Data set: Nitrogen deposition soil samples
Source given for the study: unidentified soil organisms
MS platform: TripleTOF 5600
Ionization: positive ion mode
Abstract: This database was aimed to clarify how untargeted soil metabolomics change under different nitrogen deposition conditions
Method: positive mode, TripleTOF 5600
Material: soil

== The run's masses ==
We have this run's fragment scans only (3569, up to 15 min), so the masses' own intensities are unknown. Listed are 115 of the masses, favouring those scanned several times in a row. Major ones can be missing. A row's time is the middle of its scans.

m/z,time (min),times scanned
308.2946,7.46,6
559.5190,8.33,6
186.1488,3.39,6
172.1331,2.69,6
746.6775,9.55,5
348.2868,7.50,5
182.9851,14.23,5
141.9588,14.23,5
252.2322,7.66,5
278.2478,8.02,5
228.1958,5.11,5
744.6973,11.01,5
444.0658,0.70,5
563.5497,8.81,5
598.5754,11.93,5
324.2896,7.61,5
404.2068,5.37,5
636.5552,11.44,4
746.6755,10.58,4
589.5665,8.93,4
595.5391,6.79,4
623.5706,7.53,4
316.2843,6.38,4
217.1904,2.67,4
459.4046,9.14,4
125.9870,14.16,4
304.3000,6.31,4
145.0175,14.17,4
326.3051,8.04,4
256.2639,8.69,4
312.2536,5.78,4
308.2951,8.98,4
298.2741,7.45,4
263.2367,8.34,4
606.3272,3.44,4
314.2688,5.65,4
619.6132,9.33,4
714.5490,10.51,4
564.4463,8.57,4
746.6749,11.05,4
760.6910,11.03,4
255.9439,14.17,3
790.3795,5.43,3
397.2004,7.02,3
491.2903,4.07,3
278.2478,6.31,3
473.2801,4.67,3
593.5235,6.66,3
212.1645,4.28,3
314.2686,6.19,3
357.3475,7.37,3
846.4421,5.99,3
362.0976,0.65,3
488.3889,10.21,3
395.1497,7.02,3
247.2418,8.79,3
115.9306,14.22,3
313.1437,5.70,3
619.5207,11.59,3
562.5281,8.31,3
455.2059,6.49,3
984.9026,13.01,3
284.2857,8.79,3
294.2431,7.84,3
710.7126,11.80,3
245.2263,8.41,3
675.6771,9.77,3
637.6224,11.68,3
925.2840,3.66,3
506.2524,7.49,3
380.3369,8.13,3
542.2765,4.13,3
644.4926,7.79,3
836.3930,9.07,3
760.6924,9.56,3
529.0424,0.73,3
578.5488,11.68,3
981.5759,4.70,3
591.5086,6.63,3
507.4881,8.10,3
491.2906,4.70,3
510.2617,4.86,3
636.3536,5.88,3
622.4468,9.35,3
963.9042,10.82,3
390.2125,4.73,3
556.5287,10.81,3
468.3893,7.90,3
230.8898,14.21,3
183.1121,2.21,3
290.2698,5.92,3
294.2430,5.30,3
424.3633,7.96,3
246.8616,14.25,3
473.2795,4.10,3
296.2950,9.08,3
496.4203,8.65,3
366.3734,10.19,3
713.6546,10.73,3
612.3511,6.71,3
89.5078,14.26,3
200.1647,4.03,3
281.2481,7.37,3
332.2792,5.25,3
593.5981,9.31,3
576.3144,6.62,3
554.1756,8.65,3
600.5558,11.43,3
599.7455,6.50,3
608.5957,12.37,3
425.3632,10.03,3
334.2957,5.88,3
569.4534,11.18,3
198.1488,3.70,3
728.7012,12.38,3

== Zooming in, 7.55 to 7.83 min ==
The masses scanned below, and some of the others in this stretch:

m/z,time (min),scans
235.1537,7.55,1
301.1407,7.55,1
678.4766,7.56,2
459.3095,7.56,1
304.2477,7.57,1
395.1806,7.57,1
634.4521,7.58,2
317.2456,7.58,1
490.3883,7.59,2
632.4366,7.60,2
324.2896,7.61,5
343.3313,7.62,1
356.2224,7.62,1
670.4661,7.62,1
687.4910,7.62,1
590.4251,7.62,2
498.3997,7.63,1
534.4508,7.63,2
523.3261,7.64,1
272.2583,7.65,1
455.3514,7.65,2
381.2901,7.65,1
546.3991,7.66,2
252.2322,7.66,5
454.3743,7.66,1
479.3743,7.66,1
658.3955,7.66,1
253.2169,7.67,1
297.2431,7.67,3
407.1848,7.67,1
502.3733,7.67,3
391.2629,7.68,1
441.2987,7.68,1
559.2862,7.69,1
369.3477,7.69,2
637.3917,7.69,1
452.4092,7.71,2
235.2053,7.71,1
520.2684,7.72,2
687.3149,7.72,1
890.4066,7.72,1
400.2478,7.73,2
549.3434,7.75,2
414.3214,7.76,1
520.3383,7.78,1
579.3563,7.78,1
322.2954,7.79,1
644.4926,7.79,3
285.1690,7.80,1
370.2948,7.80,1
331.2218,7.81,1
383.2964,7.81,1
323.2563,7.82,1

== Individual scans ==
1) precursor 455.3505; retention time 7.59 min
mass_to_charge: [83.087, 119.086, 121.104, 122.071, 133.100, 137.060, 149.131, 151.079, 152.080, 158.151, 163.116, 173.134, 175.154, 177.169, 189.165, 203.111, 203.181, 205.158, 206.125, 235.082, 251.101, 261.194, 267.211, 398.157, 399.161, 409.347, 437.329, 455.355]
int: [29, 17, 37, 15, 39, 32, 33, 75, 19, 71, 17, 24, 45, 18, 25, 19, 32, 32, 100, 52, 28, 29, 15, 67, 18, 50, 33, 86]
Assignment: Ion formula probably C30H47O3+.

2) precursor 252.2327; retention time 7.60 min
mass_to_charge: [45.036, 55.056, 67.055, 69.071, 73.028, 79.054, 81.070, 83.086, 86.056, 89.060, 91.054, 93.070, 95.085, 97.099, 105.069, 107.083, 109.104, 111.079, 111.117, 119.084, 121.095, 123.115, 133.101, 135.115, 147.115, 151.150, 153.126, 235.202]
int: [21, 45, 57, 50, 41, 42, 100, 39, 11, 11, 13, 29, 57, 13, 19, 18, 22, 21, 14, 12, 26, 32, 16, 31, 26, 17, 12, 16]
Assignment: Tentatively the lipid FA 16:2 amide (C16H29NO, [M+H]+).
Annotated peaks:
- 153.126 C10H17O+ loss of C6H13N
- 135.115 C10H15+ loss of C6H15NO
- 133.101 C10H13+
- 123.115 C9H15+ loss of C7H15NO
- 119.084 C9H11+
- 111.117 C8H15+ loss of C8H15NO
- 111.079 C7H11O+ loss of C9H19N
- 105.069 C8H9+
- 95.085 C7H11+ loss of C9H19NO
- 93.070 C7H9+ loss of C9H21NO
- 91.054 C7H7+
- 83.086 C6H11+ loss of C10H19NO
- 81.070 C6H9+ loss of C10H21NO
- 79.054 C6H7+ loss of C10H23NO
- 69.071 C5H9+ loss of C11H21NO
- 67.055 C5H7+ loss of C11H23NO

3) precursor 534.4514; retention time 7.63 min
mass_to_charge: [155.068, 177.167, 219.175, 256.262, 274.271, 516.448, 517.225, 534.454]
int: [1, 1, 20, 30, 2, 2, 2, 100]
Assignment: Ion formula probably C33H60NO4+.
Ranked candidates for C33H59NO4 [M+H]+:
- CCCCCCCCCCCCN(CCO)CCOC(=O)CCc1cc(C(C)(C)C)c(O)c(C(C)(C)C)c1 (in silico), p=13%
- other, p=87%
Annotated peaks:
- 534.454 precursor
- 256.262 C16H34NO+
- 219.175 C15H23O+

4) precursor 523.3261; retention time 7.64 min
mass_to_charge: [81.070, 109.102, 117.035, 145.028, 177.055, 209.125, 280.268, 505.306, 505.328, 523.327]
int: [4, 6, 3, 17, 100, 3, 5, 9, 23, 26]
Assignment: Ion C29H47O8+, likely [M+H]+ of C29H46O8; structure open.
Ranked candidates for C29H46O8 [M+H]+:
- COc1cc(C=CC(=O)OCCCCCCCCCCCCCCCC(=O)OC(CO)CO)ccc1O, p=16%
- COc1cc(C=CC(=O)OCCCCCCCCCCCCCCCC(=O)OCC(O)CO)ccc1O (in silico), p=15%
- other, p=69%
Annotated peaks:
- 523.327 precursor
- 177.055 C10H9O3+
- 145.028 C9H5O2+
- 109.102 C8H13+
- 81.070 C6H9+

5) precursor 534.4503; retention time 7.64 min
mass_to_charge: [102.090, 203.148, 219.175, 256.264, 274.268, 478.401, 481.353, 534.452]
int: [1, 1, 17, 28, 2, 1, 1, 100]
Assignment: Ion C33H60NO4+, likely [M+H]+ of C33H59NO4; structure open.
Ranked candidates for C33H59NO4 [M+H]+:
- CCCCCCCCCCCCN(CCO)CCOC(=O)CCc1cc(C(C)(C)C)c(O)c(C(C)(C)C)c1 (in silico), p=15%
- other, p=85%
Annotated peaks:
- 534.452 precursor
- 256.264 C16H34NO+
- 219.175 C15H23O+

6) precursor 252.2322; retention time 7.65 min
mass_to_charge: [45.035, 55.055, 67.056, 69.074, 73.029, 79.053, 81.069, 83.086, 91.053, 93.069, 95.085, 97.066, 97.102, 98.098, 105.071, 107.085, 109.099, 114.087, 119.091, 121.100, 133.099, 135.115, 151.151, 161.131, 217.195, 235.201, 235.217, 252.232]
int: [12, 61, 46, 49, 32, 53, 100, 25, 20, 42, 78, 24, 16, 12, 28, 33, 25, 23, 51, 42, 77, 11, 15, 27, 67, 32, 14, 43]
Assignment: Tentatively the lipid FA 16:2 amide (C16H29NO, [M+H]+).
Annotated peaks:
- 252.232 precursor
- 217.195 C16H25+ loss of H2O + NH3
- 135.115 C10H15+ loss of C6H15NO
- 121.100 C9H13+ loss of C7H17NO
- 107.085 C8H11+ loss of C8H19NO
- 105.071 C8H9+
- 98.098 C6H12N+ loss of C10H18O
- 97.102 C7H13+ loss of C9H17NO
- 97.066 C6H9O+ loss of C10H21N
- 95.085 C7H11+ loss of C9H19NO
- 93.069 C7H9+ loss of C9H21NO
- 91.053 C7H7+
- 83.086 C6H11+ loss of C10H19NO
- 81.069 C6H9+ loss of C10H21NO
- 79.053 C6H7+ loss of C10H23NO
- 67.056 C5H7+ loss of C11H23NO
- 55.055 C4H7+ loss of C12H23NO
- 45.035 C2H5O+

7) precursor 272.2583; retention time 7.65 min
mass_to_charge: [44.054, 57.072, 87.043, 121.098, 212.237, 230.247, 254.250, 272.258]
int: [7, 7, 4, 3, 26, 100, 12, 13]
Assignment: [M+H]+ of C16H33NO2; a weak lead is N-dodecyl-N-(2-hydroxyethyl)acetamide, CCCCCCCCCCCCN(CCO)C(C)=O or something close to it. Class: Carboxylic acids and derivatives.
Annotated peaks:
- 272.258 precursor
- 230.247 C14H32NO+ loss of C2H2O
- 212.237 C14H30N+ loss of C2H4O2
- 87.043 C4H7O2+ loss of C12H27N

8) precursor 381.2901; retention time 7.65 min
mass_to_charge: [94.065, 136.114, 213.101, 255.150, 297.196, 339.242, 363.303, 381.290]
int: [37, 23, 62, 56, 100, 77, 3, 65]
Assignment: [M+H]+ of C25H36N2O; a weak lead is 1,3-bis[2,6-di(propan-2-yl)phenyl]urea, CC(C)c1cccc(C(C)C)c1NC(=O)Nc1c(C(C)C)cccc1C(C)C or something close to it. Class: Benzene and substituted derivatives.
Ranked candidates for C25H36N2O [M+H]+:
- 1,3-bis[2,6-di(propan-2-yl)phenyl]urea, CC(C)c1cccc(C(C)C)c1NC(=O)Nc1c(C(C)C)cccc1C(C)C, p=37%
- other, p=63%
Annotated peaks:
- 381.290 precursor
- 339.242 C22H31N2O+ loss of C3H6
- 297.196 C19H25N2O+ loss of C6H12
- 255.150 C16H19N2O+ loss of C9H18
- 213.101 C13H13N2O+ loss of C12H24
- 94.065 C6H8N+

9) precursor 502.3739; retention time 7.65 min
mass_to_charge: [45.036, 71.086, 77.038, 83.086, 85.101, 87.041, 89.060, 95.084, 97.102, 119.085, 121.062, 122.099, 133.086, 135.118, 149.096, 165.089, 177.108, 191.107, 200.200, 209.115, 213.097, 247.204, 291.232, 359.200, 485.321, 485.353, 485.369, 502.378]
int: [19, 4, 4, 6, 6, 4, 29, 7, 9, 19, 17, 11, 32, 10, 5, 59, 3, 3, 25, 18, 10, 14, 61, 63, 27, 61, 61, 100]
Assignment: Ion formula probably C27H52NO7+.
Annotated peaks:
- 502.378 precursor
- 247.204 C17H27O+
- 213.097 C7H17O7+
- 209.115 C12H17O3+
- 200.200 C12H26NO+
- 191.107 C12H15O2+
- 165.089 C10H13O2+
- 149.096 C10H13O+
- 135.118 C10H15+
- 119.085 C9H11+
- 97.102 C7H13+
- 95.084 C7H11+
- 85.101 C6H13+
- 83.086 C6H11+
- 77.038 C6H5+
- 71.086 C5H11+

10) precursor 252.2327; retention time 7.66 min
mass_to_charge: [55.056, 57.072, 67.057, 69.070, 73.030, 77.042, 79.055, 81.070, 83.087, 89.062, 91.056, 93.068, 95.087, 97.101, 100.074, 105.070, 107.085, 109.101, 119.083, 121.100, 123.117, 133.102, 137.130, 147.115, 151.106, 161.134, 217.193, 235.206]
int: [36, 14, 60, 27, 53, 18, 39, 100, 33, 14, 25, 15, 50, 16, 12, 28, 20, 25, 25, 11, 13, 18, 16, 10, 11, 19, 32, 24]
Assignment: Tentatively the lipid FA 16:2 amide (C16H29NO, [M+H]+).
Annotated peaks:
- 235.206 C16H27O+ loss of NH3
- 217.193 C16H25+ loss of H2O + NH3
- 133.102 C10H13+
- 123.117 C9H15+ loss of C7H15NO
- 121.100 C9H13+ loss of C7H17NO
- 109.101 C8H13+ loss of C8H17NO
- 107.085 C8H11+ loss of C8H19NO
- 105.070 C8H9+
- 100.074 C5H10NO+ loss of C11H20
- 97.101 C7H13+ loss of C9H17NO
- 95.087 C7H11+ loss of C9H19NO
- 93.068 C7H9+ loss of C9H21NO
- 91.056 C7H7+
- 83.087 C6H11+ loss of C10H19NO
- 81.070 C6H9+ loss of C10H21NO
- 79.055 C6H7+ loss of C10H23NO
- 69.070 C5H9+ loss of C11H21NO
- 55.056 C4H7+ loss of C12H23NO

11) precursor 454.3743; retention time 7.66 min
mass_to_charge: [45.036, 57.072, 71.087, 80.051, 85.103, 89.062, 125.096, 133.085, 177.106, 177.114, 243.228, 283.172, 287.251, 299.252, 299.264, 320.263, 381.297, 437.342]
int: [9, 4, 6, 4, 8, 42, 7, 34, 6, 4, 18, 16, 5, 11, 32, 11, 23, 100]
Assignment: Ion C23H52NO7+, likely [M+NH4]+ of C23H48O7; structure open. Class: Organooxygen compounds. A better scan would help confirm this.
Ranked candidates for C23H48O7 [M+NH4]+:
- CCCCCCCCCCCOCCOCCOCCOCCOCCOCCO, p=21%
- other, p=79%
Annotated peaks:
- 437.342 C23H49O7+ loss of NH3
- 283.172 C12H27O7+ loss of C11H25N
- 133.085 C6H13O3+
- 125.096 C8H13O+
- 71.087 C5H11+

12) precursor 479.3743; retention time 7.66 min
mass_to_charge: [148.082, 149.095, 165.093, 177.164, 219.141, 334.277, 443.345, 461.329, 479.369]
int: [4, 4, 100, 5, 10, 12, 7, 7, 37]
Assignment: Ion formula probably C29H51O5+.

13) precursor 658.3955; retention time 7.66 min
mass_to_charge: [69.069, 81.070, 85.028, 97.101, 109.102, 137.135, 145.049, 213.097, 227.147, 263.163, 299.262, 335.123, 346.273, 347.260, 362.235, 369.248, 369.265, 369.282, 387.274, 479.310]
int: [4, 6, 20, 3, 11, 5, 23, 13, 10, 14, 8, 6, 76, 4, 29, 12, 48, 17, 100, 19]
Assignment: Small ions: 109.102 C8H13+, 81.070 C6H9+. Tentative formulas, best first: C37H56NO9+ 0.13.

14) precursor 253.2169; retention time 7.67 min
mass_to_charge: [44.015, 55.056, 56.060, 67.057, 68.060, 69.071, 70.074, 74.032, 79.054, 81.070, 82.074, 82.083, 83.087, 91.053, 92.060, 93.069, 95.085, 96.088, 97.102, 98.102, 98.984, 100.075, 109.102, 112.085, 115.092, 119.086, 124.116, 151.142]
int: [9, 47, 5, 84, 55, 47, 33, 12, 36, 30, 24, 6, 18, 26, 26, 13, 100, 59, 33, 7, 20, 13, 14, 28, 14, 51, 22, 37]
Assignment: The ion is C16H29O2+. Much of the strong signal is not assigned to this ion.

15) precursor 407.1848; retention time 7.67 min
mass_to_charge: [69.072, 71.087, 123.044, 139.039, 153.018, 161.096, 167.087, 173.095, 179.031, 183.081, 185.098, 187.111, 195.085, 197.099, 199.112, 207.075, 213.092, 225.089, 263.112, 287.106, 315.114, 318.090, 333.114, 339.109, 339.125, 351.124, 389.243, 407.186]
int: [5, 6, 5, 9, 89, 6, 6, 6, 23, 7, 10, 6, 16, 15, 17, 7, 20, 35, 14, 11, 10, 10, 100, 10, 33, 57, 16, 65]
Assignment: Ion C25H27O5+, likely [M+H]+ of C25H26O5; structure open. Class: Flavonoids.
Ranked candidates for C25H26O5 [M+H]+:
- Sigmoidin E, CC(C)=CCc1cc(C2CC(=O)c3c(O)cc(O)cc3O2)cc2c1OC(C)(C)C=C2, p=46%
- other, p=54%
Annotated peaks:
- 407.186 precursor
- 351.124 C21H19O5+ loss of C4H8
- 339.125 C20H19O5+ loss of C5H8
- 333.114 C21H17O4+ loss of C4H10O
- 287.106 C20H15O2+ loss of C5H12O3
- 225.089 C15H13O2+ loss of C10H14O3
- 213.092 C14H13O2+ loss of C11H14O3
- 199.112 C14H15O+
- 187.111 C13H15O+
- 185.098 C13H13O+
- 183.081 C13H11O+
- 173.095 C12H13O+
- 161.096 C11H13O+
- 153.018 C7H5O4+
- 139.039 C7H7O3+
- 123.044 C7H7O2+

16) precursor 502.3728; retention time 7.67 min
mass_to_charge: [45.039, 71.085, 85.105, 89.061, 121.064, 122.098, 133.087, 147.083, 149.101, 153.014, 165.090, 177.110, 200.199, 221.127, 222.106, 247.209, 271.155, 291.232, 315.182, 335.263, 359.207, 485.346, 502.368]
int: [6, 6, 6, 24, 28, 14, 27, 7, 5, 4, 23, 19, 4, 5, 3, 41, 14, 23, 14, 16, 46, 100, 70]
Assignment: Ion C27H52NO7+, likely [M+NH4]+ of C27H48O7; structure open. A better scan would help confirm this.
Ranked candidates for C27H48O7 [M+NH4]+:
- CCCCCCC(C)(C)c1ccc(OCCOCCOCCOCCOCCOCCO)cc1, p=36%
- other, p=64%
Annotated peaks:
- 502.368 precursor
- 485.346 C27H49O7+ loss of NH3
- 359.207 C18H31O7+ loss of C9H21N
- 315.182 C16H27O6+ loss of C11H25NO
- 271.155 C14H23O5+
- 165.090 C10H13O2+
- 121.064 C8H9O+
- 71.085 C5H11+

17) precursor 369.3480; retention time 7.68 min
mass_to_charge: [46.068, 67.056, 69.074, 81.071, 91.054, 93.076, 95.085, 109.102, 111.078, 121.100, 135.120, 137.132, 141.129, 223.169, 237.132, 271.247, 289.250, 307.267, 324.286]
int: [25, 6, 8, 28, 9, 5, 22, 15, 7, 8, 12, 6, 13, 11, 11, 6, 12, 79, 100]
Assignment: Ion formula probably C22H45N2O2+. This ion alone may not settle the call.
Annotated peaks:
- 324.286 C20H38NO2+ loss of C2H7N
- 141.129 C9H17O+
- 137.132 C10H17+
- 121.100 C9H13+
- 109.102 C8H13+
- 95.085 C7H11+
- 91.054 C7H7+
- 81.071 C6H9+

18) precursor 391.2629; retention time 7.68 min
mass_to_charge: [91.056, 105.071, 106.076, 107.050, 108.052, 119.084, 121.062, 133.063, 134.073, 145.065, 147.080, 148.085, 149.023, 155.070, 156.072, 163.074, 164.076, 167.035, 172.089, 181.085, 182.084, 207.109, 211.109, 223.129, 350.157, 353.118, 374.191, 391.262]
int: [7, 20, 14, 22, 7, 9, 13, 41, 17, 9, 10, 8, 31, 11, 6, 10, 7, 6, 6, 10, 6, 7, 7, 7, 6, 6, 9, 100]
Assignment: Unknown.

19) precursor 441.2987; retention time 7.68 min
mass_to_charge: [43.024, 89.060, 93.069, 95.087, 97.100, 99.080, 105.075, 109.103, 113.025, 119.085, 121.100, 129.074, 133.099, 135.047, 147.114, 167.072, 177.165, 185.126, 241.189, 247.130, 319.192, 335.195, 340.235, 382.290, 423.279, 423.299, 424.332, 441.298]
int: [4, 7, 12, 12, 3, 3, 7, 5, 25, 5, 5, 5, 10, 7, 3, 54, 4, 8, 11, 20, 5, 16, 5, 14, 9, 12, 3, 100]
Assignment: Small ions: 113.025 C5H5O3+, 97.100 C7H13+, 95.087 C7H11+, 89.060 C4H9O2+.

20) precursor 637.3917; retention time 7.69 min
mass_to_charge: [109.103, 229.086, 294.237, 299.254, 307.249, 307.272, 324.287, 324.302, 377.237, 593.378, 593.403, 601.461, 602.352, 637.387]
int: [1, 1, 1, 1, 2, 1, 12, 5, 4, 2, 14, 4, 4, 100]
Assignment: Mass differences fit H2O + NH3 to 602.352, CO2 to 593.403. Small ions: 109.103 C8H13+.

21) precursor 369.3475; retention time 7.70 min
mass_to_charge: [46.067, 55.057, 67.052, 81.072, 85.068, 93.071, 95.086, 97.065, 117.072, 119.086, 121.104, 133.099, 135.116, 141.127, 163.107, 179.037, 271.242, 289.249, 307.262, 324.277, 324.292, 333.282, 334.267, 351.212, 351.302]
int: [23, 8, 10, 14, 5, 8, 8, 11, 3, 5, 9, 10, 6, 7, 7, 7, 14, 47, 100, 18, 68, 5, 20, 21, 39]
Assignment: Ion formula probably C22H45N2O2+. This ion alone may not settle the call. Much of the strong signal is not assigned to this ion.

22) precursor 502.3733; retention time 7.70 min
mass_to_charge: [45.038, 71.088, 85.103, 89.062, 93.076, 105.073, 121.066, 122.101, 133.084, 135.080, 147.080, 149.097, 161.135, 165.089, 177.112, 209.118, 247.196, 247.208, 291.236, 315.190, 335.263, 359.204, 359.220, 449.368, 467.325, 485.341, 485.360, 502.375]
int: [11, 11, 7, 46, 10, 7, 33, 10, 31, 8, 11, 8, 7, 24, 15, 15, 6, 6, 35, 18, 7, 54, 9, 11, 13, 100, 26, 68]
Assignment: Ion formula probably C27H52NO7+. A better scan would help confirm this.

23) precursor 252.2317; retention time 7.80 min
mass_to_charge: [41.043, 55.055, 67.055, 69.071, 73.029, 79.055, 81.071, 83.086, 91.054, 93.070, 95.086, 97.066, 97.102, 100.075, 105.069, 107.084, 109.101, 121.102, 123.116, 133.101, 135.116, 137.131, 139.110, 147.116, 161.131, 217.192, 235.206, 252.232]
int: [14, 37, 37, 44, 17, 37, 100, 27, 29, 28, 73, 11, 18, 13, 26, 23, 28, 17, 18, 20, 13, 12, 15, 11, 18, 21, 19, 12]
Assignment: Tentatively the lipid FA 16:2 amide (C16H29NO, [M+H]+).
Annotated peaks:
- 252.232 precursor
- 235.206 C16H27O+ loss of NH3
- 139.110 C9H15O+ loss of C7H15N
- 137.131 C10H17+ loss of C6H13NO
- 135.116 C10H15+ loss of C6H15NO
- 133.101 C10H13+
- 123.116 C9H15+ loss of C7H15NO
- 121.102 C9H13+ loss of C7H17NO
- 109.101 C8H13+ loss of C8H17NO
- 107.084 C8H11+ loss of C8H19NO
- 105.069 C8H9+
- 100.075 C5H10NO+ loss of C11H20
- 97.102 C7H13+ loss of C9H17NO
- 97.066 C6H9O+ loss of C10H21N
- 95.086 C7H11+ loss of C9H19NO
- 93.070 C7H9+ loss of C9H21NO
- 91.054 C7H7+
- 83.086 C6H11+ loss of C10H19NO
- 81.071 C6H9+ loss of C10H21NO
- 79.055 C6H7+ loss of C10H23NO
- 69.071 C5H9+ loss of C11H21NO
- 67.055 C5H7+ loss of C11H23NO
- 55.055 C4H7+ loss of C12H23NO

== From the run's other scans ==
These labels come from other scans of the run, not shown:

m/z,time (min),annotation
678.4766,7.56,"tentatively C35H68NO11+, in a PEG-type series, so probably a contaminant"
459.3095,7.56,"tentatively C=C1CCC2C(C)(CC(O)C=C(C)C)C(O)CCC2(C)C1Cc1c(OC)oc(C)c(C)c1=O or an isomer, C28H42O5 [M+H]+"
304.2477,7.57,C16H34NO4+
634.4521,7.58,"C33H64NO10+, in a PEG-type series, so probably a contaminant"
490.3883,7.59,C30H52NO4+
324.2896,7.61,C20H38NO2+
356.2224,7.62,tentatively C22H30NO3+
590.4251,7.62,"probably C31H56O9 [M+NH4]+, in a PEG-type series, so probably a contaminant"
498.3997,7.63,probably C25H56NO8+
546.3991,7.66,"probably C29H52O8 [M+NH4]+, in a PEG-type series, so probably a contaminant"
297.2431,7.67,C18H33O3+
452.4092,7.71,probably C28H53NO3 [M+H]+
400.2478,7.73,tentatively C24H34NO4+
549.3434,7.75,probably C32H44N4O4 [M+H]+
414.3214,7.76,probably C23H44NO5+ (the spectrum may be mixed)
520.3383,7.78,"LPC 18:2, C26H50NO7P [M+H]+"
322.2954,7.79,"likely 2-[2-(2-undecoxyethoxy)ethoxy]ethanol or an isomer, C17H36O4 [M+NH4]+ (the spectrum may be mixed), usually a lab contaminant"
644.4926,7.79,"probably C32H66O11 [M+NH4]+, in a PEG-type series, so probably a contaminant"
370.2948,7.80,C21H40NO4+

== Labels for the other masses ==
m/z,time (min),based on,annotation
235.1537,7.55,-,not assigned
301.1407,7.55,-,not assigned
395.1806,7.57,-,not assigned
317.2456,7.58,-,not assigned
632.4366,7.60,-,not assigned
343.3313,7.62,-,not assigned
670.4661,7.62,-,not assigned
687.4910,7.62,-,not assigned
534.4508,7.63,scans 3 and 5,probably C33H59NO4 [M+H]+
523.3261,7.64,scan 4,probably C29H46O8 [M+H]+
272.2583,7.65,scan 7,"tentatively N-dodecyl-N-(2-hydroxyethyl)acetamide or an isomer, C16H33NO2 [M+H]+, usually a lab contaminant"
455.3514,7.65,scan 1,tentatively C30H47O3+
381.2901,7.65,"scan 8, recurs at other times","tentatively 1,3-bis[2,6-di(propan-2-yl)phenyl]urea or an isomer, C25H36N2O [M+H]+, usually a lab contaminant (perhaps background, or a peak's tail)"
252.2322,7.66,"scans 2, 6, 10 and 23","tentatively FA 16:2 amide, C16H29NO [M+H]+"
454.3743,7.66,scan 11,probably C23H48O7 [M+NH4]+
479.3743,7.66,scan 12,tentatively C29H51O5+
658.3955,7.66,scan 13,not assigned
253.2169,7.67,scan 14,probably C16H29O2+ (the spectrum may be mixed)
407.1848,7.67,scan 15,probably C25H26O5 [M+H]+
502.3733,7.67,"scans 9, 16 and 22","probably C27H48O7 [M+NH4]+, in a PEG-type series, so probably a contaminant"
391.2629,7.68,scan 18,not assigned
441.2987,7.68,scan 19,not assigned
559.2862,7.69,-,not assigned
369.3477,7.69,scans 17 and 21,tentatively C22H45N2O2+
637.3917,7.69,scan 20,not assigned
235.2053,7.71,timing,probably [M+H-NH3]+ of the molecule that gives 252.2322 (tentatively FA 16:2 amide)
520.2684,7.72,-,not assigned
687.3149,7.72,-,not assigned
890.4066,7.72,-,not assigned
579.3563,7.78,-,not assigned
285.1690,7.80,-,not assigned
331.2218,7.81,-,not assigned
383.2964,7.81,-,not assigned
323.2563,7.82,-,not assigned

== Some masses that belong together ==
- At 7.66 min, 2 masses probably come from one molecule, tentatively FA 16:2 amide (C16H29NO): 252.2322 [M+H]+ and 235.2053 [M+H-NH3]+.